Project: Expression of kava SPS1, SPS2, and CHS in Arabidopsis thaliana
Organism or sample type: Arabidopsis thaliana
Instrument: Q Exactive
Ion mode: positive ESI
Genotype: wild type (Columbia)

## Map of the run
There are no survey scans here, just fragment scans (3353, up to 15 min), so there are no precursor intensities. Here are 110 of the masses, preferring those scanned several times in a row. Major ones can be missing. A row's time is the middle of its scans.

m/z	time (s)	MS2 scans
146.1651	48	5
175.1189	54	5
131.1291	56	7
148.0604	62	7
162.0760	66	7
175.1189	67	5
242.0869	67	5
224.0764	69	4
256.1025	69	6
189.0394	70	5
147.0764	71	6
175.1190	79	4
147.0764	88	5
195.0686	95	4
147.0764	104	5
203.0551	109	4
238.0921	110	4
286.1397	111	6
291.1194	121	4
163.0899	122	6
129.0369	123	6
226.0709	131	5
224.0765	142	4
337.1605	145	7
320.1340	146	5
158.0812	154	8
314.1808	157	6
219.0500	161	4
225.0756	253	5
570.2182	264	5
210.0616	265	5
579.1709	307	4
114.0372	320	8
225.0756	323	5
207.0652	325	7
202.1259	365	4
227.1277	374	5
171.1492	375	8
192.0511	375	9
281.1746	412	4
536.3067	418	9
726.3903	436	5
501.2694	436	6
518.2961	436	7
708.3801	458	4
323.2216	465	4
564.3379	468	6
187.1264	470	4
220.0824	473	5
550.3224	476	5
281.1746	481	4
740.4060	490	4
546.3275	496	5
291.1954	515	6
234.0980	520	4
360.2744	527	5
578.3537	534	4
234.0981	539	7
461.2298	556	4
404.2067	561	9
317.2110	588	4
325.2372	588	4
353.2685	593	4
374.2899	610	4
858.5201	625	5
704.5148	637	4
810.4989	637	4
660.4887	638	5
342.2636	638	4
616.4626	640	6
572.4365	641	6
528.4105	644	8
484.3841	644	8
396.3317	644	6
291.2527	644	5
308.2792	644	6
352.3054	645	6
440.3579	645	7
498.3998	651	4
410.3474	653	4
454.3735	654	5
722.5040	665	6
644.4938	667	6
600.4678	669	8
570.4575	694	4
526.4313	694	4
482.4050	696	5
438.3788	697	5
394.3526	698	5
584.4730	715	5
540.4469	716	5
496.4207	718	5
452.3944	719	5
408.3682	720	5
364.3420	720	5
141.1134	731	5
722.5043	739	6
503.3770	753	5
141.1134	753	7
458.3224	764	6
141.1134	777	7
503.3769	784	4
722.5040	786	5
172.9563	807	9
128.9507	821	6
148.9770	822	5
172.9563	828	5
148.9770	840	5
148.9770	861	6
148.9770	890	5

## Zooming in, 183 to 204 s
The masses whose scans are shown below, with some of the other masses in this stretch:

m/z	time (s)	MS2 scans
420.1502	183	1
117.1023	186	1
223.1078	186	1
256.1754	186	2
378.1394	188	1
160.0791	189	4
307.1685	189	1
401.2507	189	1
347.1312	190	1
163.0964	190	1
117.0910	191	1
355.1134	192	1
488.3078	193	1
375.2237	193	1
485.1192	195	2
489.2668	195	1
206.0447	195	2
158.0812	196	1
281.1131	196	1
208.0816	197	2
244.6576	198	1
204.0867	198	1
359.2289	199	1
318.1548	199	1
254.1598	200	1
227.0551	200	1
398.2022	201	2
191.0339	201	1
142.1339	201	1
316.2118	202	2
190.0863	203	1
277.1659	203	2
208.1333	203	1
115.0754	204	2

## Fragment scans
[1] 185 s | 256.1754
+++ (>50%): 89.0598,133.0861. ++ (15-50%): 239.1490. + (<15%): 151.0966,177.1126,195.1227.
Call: C10H22O6, seen as [M+NH4]+; assigned to pentaethylene glycol, OCCOCCOCCOCCOCCO.
Possible structures for C10H22O6 [M+NH4]+ (probability):
- pentaethylene glycol, OCCOCCOCCOCCOCCO: 0.91
- something else: 0.09
Peak assignments:
- 239.1490 = C10H23O6+ loss of NH3
- 195.1227 = C8H19O5+ (*OCCOCCOCCOCCO)
- 177.1126 = C8H17O4+ (*CCOCCOCCOCCO)
- 151.0966 = C6H15O4+ (*OCCOCCOCCO)
- 133.0861 = C6H13O3+ (*CCOCCOCCO)
- 89.0598 = C4H9O2+ (*CCOCCO)

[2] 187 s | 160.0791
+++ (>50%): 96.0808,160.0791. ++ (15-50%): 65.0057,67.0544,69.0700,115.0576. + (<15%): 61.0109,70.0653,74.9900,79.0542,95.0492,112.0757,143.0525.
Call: Ion formula C7H14NOS+; adduct and structure open.
Peak assignments:
- 160.0791 = precursor
- 115.0576 = C6H11S+ loss of CH3NO
- 96.0808 = C6H10N+ loss of CH4OS
- 95.0492 = C6H7O+
- 79.0542 = C6H7+
- 74.9900 = C2H3OS+ loss of C5H11N
- 70.0653 = C4H8N+ loss of C3H6OS
- 69.0700 = C5H9+ loss of C2H5NOS
- 67.0544 = C5H7+ loss of C2H7NOS
- 65.0057 = CH5OS+ loss of C6H9N
- 61.0109 = C2H5S+ loss of C5H9NO

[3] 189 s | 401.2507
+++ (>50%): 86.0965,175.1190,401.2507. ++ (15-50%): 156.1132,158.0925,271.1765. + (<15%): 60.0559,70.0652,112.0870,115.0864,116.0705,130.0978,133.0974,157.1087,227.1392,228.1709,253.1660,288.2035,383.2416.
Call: Likely formula C17H32N6O5 ([M+H]+, ion C17H33N6O5+).
Peak assignments:
- 401.2507 = precursor
- 271.1765 = C12H23N4O3+
- 253.1660 = C12H21N4O2+
- 227.1392 = C11H19N2O3+
- 175.1190 = C6H15N4O2+
- 158.0925 = C6H12N3O2+
- 156.1132 = C7H14N3O+
- 116.0705 = C5H10NO2+
- 115.0864 = C5H11N2O+
- 112.0870 = C5H10N3+
- 86.0965 = C5H12N+
- 70.0652 = C4H8N+

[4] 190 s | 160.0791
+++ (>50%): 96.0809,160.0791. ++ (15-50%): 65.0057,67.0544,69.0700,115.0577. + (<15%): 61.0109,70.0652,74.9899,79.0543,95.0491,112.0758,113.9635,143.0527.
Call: Ion formula C7H14NOS+; adduct and structure open.
Peak assignments:
- 160.0791 = precursor
- 143.0527 = C7H11OS+ loss of NH3
- 115.0577 = C6H11S+ loss of CH3NO
- 112.0758 = C6H10NO+ loss of CH4S
- 96.0809 = C6H10N+ loss of CH4OS
- 95.0491 = C6H7O+
- 79.0543 = C6H7+
- 74.9899 = C2H3OS+ loss of C5H11N
- 70.0652 = C4H8N+ loss of C3H6OS
- 69.0700 = C5H9+ loss of C2H5NOS
- 67.0544 = C5H7+ loss of C2H7NOS
- 65.0057 = CH5OS+ loss of C6H9N
- 61.0109 = C2H5S+ loss of C5H9NO

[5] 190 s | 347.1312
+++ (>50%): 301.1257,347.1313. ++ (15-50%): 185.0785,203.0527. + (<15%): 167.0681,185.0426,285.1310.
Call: Likely formula C13H24O9 ([M+Na]+, ion C13H24NaO9+).
Possible structures for C13H24O9 [M+Na]+ (probability):
- O=C(O)C(O)CCCCCOC1OC(CO)C(O)C(O)C1O (in silico): 0.11
- something else: 0.89
Peak assignments:
- 347.1313 = precursor
- 301.1257 = C12H22NaO7+ loss of CH2O2
- 285.1310 = C12H22NaO6+ loss of CH2O3
- 203.0527 = C6H12NaO6+
- 185.0785 = C7H14NaO4+
- 185.0426 = C6H10NaO5+
- 167.0681 = C7H12NaO3+

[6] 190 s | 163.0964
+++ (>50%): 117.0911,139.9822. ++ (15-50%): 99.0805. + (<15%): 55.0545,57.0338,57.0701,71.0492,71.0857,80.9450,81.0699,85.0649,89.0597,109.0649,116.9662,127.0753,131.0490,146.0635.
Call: Likely formula C7H14O4 ([M+H]+, ion C7H15O4+).
Possible structures for C7H14O4 [M+H]+ (probability):
- Trachelanthic acid, CC(C)C(O)(C(=O)O)C(C)O: 0.21
- something else: 0.79
Peak assignments:
- 127.0753 = C7H11O2+ loss of 2 H2O
- 117.0911 = C6H13O2+ loss of CH2O2
- 109.0649 = C7H9O+ loss of 3 H2O
- 99.0805 = C6H11O+ loss of CH2O2 + H2O
- 89.0597 = C4H9O2+ loss of C3H6O2
- 81.0699 = C6H9+
- 71.0857 = C5H11+ loss of C2H4O4
- 71.0492 = C4H7O+ loss of C3H8O3
- 57.0338 = C3H5O+

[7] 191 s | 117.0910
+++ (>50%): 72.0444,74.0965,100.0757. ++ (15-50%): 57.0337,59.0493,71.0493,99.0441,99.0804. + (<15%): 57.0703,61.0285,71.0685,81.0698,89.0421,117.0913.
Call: Ion formula C6H13O2+; adduct and structure open. May be an in-source fragment. Much of the strong signal is not assigned to this ion.

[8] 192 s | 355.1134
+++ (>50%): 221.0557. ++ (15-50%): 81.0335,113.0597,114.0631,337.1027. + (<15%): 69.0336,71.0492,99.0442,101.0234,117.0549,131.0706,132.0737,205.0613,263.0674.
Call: Likely formula C15H18N2O8 ([M+H]+, ion C15H19N2O8+).
Peak assignments:
- 337.1027 = C15H17N2O7+ loss of H2O
- 221.0557 = C10H9N2O4+
- 131.0706 = C6H11O3+
- 117.0549 = C5H9O3+
- 113.0597 = C6H9O2+
- 101.0234 = C4H5O3+
- 99.0442 = C5H7O2+
- 81.0335 = C5H5O+
- 71.0492 = C4H7O+
- 69.0336 = C4H5O+

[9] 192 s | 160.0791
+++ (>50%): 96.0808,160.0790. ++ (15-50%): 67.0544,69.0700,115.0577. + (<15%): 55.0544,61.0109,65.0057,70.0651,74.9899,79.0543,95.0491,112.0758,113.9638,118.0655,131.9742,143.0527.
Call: Ion formula C7H14NOS+; adduct and structure open.
Peak assignments:
- 160.0790 = precursor
- 143.0527 = C7H11OS+ loss of NH3
- 115.0577 = C6H11S+ loss of CH3NO
- 112.0758 = C6H10NO+ loss of CH4S
- 96.0808 = C6H10N+ loss of CH4OS
- 95.0491 = C6H7O+
- 79.0543 = C6H7+
- 70.0651 = C4H8N+ loss of C3H6OS
- 69.0700 = C5H9+ loss of C2H5NOS
- 67.0544 = C5H7+ loss of C2H7NOS
- 65.0057 = CH5OS+ loss of C6H9N
- 61.0109 = C2H5S+ loss of C5H9NO

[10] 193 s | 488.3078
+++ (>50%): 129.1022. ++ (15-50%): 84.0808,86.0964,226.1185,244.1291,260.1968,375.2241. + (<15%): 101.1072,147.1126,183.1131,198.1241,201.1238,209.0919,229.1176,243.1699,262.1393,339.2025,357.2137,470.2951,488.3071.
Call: Likely formula C22H41N5O7 ([M+H]+, ion C22H42N5O7+).
Peak assignments:
- 488.3071 = precursor
- 375.2241 = C16H31N4O6+
- 357.2137 = C16H29N4O5+
- 339.2025 = C16H27N4O4+
- 260.1968 = C12H26N3O3+
- 244.1291 = C10H18N3O4+
- 243.1699 = C12H23N2O3+
- 226.1185 = C10H16N3O3+
- 209.0919 = C10H13N2O3+
- 201.1238 = C9H17N2O3+
- 147.1126 = C6H15N2O2+
- 129.1022 = C6H13N2O+
- 86.0964 = C5H12N+
- 84.0808 = C5H10N+

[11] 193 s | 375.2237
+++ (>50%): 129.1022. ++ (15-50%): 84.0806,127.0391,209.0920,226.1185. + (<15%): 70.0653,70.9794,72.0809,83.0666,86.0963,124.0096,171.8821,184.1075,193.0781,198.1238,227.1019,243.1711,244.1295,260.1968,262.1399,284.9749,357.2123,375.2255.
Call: Ion formula C16H31N4O6+; adduct and structure open. May be an in-source fragment.
Peak assignments:
- 375.2255 = precursor
- 262.1399 = C10H20N3O5+
- 260.1968 = C12H26N3O3+
- 244.1295 = C10H18N3O4+
- 227.1019 = C10H15N2O4+
- 226.1185 = C10H16N3O3+
- 198.1238 = C9H16N3O2+
- 184.1075 = C8H14N3O2+
- 129.1022 = C6H13N2O+
- 127.0391 = C6H7O3+
- 86.0963 = C5H12N+
- 84.0806 = C5H10N+

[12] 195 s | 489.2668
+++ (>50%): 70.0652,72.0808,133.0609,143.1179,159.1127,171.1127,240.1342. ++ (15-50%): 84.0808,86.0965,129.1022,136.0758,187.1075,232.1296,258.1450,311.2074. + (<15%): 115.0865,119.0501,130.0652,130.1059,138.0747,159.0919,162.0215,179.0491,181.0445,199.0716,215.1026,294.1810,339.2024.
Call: Likely formula C20H36N6O8 ([M+H]+, ion C20H37N6O8+).
Peak assignments:
- 294.1810 = C15H24N3O3+
- 258.1450 = C11H20N3O4+
- 240.1342 = C11H18N3O3+
- 232.1296 = C9H18N3O4+
- 215.1026 = C9H15N2O4+
- 199.0716 = C8H11N2O4+
- 187.1075 = C8H15N2O3+
- 179.0491 = C13H7O+
- 171.1127 = C8H15N2O2+
- 159.1127 = C7H15N2O2+
- 159.0919 = C10H11N2+
- 143.1179 = C7H15N2O+
- 136.0758 = C8H10NO+
- 133.0609 = C4H9N2O3+
- 130.0652 = C9H8N+
- 129.1022 = C6H13N2O+
- 86.0965 = C5H12N+
- 84.0808 = C5H10N+
- 72.0808 = C4H10N+
- 70.0652 = C4H8N+

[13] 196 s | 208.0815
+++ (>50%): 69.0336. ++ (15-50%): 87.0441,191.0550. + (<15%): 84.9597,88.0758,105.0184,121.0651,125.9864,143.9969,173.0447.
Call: Ion formula C7H14NO6+; adduct and structure open.
Peak assignments:
- 191.0550 = C7H11O6+ loss of NH3
- 173.0447 = C7H9O5+ loss of H2O + NH3
- 105.0184 = C3H5O4+
- 87.0441 = C4H7O2+
- 69.0336 = C4H5O+

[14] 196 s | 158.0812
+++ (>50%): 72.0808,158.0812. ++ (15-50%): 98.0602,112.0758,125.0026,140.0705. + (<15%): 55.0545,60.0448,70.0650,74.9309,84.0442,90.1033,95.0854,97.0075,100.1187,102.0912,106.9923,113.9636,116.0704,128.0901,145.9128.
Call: Ion formula C7H12NO3+; adduct and structure open. May be an in-source fragment.
Peak assignments:
- 158.0812 = precursor
- 140.0705 = C7H10NO2+ loss of H2O
- 112.0758 = C6H10NO+ loss of CH2O2
- 102.0912 = C5H12NO+ loss of C2O2
- 98.0602 = C5H8NO+ loss of C2H4O2
- 72.0808 = C4H10N+ loss of C3H2O3
- 70.0650 = C4H8N+ loss of C3H4O3
- 55.0545 = C4H7+

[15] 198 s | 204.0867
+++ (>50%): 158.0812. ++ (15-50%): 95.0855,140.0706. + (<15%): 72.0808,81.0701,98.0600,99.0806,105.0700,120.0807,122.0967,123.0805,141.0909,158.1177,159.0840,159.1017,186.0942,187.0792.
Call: Ion formula C8H14NO5+; adduct and structure open.
Peak assignments:
- 158.0812 = C7H12NO3+ loss of CH2O2
- 140.0706 = C7H10NO2+ loss of CH2O2 + H2O
- 95.0855 = C7H11+
- 81.0701 = C6H9+
- 72.0808 = C4H10N+

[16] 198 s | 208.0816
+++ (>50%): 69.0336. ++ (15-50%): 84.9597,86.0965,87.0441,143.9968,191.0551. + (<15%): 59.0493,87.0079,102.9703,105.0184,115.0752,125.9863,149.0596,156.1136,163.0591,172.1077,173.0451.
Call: Ion formula C7H14NO6+; adduct and structure open.
Peak assignments:
- 191.0551 = C7H11O6+ loss of NH3
- 173.0451 = C7H9O5+ loss of H2O + NH3
- 105.0184 = C3H5O4+
- 87.0441 = C4H7O2+
- 69.0336 = C4H5O+
- 59.0493 = C3H7O+

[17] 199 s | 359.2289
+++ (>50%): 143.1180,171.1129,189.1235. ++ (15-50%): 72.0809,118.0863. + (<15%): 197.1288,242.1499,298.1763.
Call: Likely formula C16H30N4O5 ([M+H]+, ion C16H31N4O5+).
Peak assignments:
- 242.1499 = C11H20N3O3+
- 189.1235 = C8H17N2O3+
- 171.1129 = C8H15N2O2+
- 143.1180 = C7H15N2O+
- 118.0863 = C5H12NO2+
- 72.0809 = C4H10N+

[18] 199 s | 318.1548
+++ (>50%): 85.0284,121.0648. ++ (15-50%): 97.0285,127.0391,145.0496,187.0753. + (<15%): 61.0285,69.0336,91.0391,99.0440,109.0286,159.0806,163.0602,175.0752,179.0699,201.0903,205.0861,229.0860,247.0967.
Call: Putatively Salidroside (C14H20O7, [M+NH4]+): OCC1OC(OCCc2ccc(O)cc2)C(O)C(O)C1O The spectrum does not separate it from 2-[4-(2-hydroxyethyl)phenoxy]-6-(hydroxymethyl)oxane-3,4,5-triol (OCCc1ccc(OC2OC(CO)C(O)C(O)C2O)cc1).
Peak assignments:
- 229.0860 = C14H13O3+
- 205.0861 = C12H13O3+
- 187.0753 = C12H11O2+
- 175.0752 = C11H11O2+
- 159.0806 = C11H11O+
- 145.0496 = C6H9O4+
- 127.0391 = C6H7O3+
- 121.0648 = C8H9O+
- 109.0286 = C6H5O2+
- 99.0440 = C5H7O2+
- 97.0285 = C5H5O2+
- 91.0391 = C3H7O3+
- 85.0284 = C4H5O2+
- 69.0336 = C4H5O+
- 61.0285 = C2H5O2+

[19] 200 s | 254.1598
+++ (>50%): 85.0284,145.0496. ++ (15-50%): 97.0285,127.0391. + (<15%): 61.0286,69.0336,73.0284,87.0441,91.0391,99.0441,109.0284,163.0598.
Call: Likely formula C10H20O6 ([M+NH4]+, ion C10H24NO6+).
Possible structures for C10H20O6 [M+NH4]+ (probability):
- Butyl-a-glucopyranoside, CCCCOC1OC(CO)C(O)C(O)C1O: 0.29
- 2-butan-2-yloxy-6-(hydroxymethyl)oxane-3,4,5-triol, CCC(C)OC1OC(CO)C(O)C(O)C1O: 0.09
- 2-(hydroxymethyl)-6-(2-methylpropoxy)oxane-3,4,5-triol, CC(C)COC1OC(CO)C(O)C(O)C1O: 0.07
- n-butyl-beta-d-fructopyranoside, CCCCOC1(CO)OCC(O)C(O)C1O: 0.03
- something else: 0.52
Peak assignments:
- 127.0391 = C6H7O3+
- 109.0284 = C6H5O2+
- 97.0285 = C5H5O2+
- 91.0391 = C3H7O3+
- 87.0441 = C4H7O2+
- 85.0284 = C4H5O2+
- 69.0336 = C4H5O+
- 61.0286 = C2H5O2+

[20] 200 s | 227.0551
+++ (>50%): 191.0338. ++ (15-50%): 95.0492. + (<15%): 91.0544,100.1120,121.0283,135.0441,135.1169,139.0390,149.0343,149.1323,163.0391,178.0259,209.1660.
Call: [M+H]+ of C10H10O6. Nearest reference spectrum Chorismic acid, C=C(OC1C=C(C(=O)O)C=CC1O)C(=O)O; the fit is partial, so an isomer is as likely.
Peak assignments:
- 191.0338 = C10H7O4+ loss of 2 H2O
- 163.0391 = C9H7O3+ loss of CH2O2 + H2O
- 135.0441 = C8H7O2+ loss of C2H4O4
- 95.0492 = C6H7O+
- 91.0544 = C7H7+

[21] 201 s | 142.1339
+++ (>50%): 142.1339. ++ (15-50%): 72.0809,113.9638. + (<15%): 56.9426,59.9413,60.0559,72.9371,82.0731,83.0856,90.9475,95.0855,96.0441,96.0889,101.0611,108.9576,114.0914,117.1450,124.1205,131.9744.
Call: Likely formula C7H15N3 ([M+H]+, ion C7H16N3+).

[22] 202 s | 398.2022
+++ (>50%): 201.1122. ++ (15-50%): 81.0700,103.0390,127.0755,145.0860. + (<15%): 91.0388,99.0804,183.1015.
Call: Likely formula C16H28O10 ([M+NH4]+, ion C16H32NO10+).
Peak assignments:
- 201.1122 = C10H17O4+
- 145.0860 = C7H13O3+
- 127.0755 = C7H11O2+
- 103.0390 = C4H7O3+
- 99.0804 = C6H11O+
- 81.0700 = C6H9+

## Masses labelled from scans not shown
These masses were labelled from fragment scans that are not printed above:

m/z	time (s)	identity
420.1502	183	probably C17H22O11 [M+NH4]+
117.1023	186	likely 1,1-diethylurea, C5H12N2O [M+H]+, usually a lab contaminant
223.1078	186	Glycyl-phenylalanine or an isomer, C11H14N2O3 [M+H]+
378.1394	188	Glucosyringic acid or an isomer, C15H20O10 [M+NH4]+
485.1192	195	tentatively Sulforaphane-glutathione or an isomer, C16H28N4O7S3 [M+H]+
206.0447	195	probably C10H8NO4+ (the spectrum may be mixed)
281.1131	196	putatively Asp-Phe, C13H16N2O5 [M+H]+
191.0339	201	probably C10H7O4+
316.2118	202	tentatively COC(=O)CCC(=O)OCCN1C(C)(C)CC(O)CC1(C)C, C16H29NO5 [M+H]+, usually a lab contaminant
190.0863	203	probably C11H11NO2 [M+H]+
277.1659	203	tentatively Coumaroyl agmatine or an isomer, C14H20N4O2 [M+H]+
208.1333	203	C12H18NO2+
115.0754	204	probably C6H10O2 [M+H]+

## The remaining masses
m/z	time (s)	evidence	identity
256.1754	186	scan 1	pentaethylene glycol, C10H22O6 [M+NH4]+, usually a lab contaminant
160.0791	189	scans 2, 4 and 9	C7H14NOS+
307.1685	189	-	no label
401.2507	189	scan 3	probably C17H32N6O5 [M+H]+
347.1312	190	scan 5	probably C13H24O9 [M+Na]+
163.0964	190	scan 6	probably C7H14O4 [M+H]+
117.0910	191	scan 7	probably C6H13O2+ (the spectrum may be mixed)
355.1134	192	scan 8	probably C15H18N2O8 [M+H]+
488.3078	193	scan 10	probably C22H41N5O7 [M+H]+
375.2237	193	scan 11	C16H31N4O6+
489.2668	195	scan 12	probably C20H36N6O8 [M+H]+
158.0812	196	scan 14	C7H12NO3+
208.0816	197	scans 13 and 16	C7H14NO6+
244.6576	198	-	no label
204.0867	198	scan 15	C8H14NO5+
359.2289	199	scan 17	probably C16H30N4O5 [M+H]+
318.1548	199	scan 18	putatively Salidroside or an isomer, C14H20O7 [M+NH4]+
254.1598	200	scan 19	probably C10H20O6 [M+NH4]+
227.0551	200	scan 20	tentatively Chorismic acid or an isomer, C10H10O6 [M+H]+
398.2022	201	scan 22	probably C16H28O10 [M+NH4]+
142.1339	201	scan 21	probably C7H15N3 [M+H]+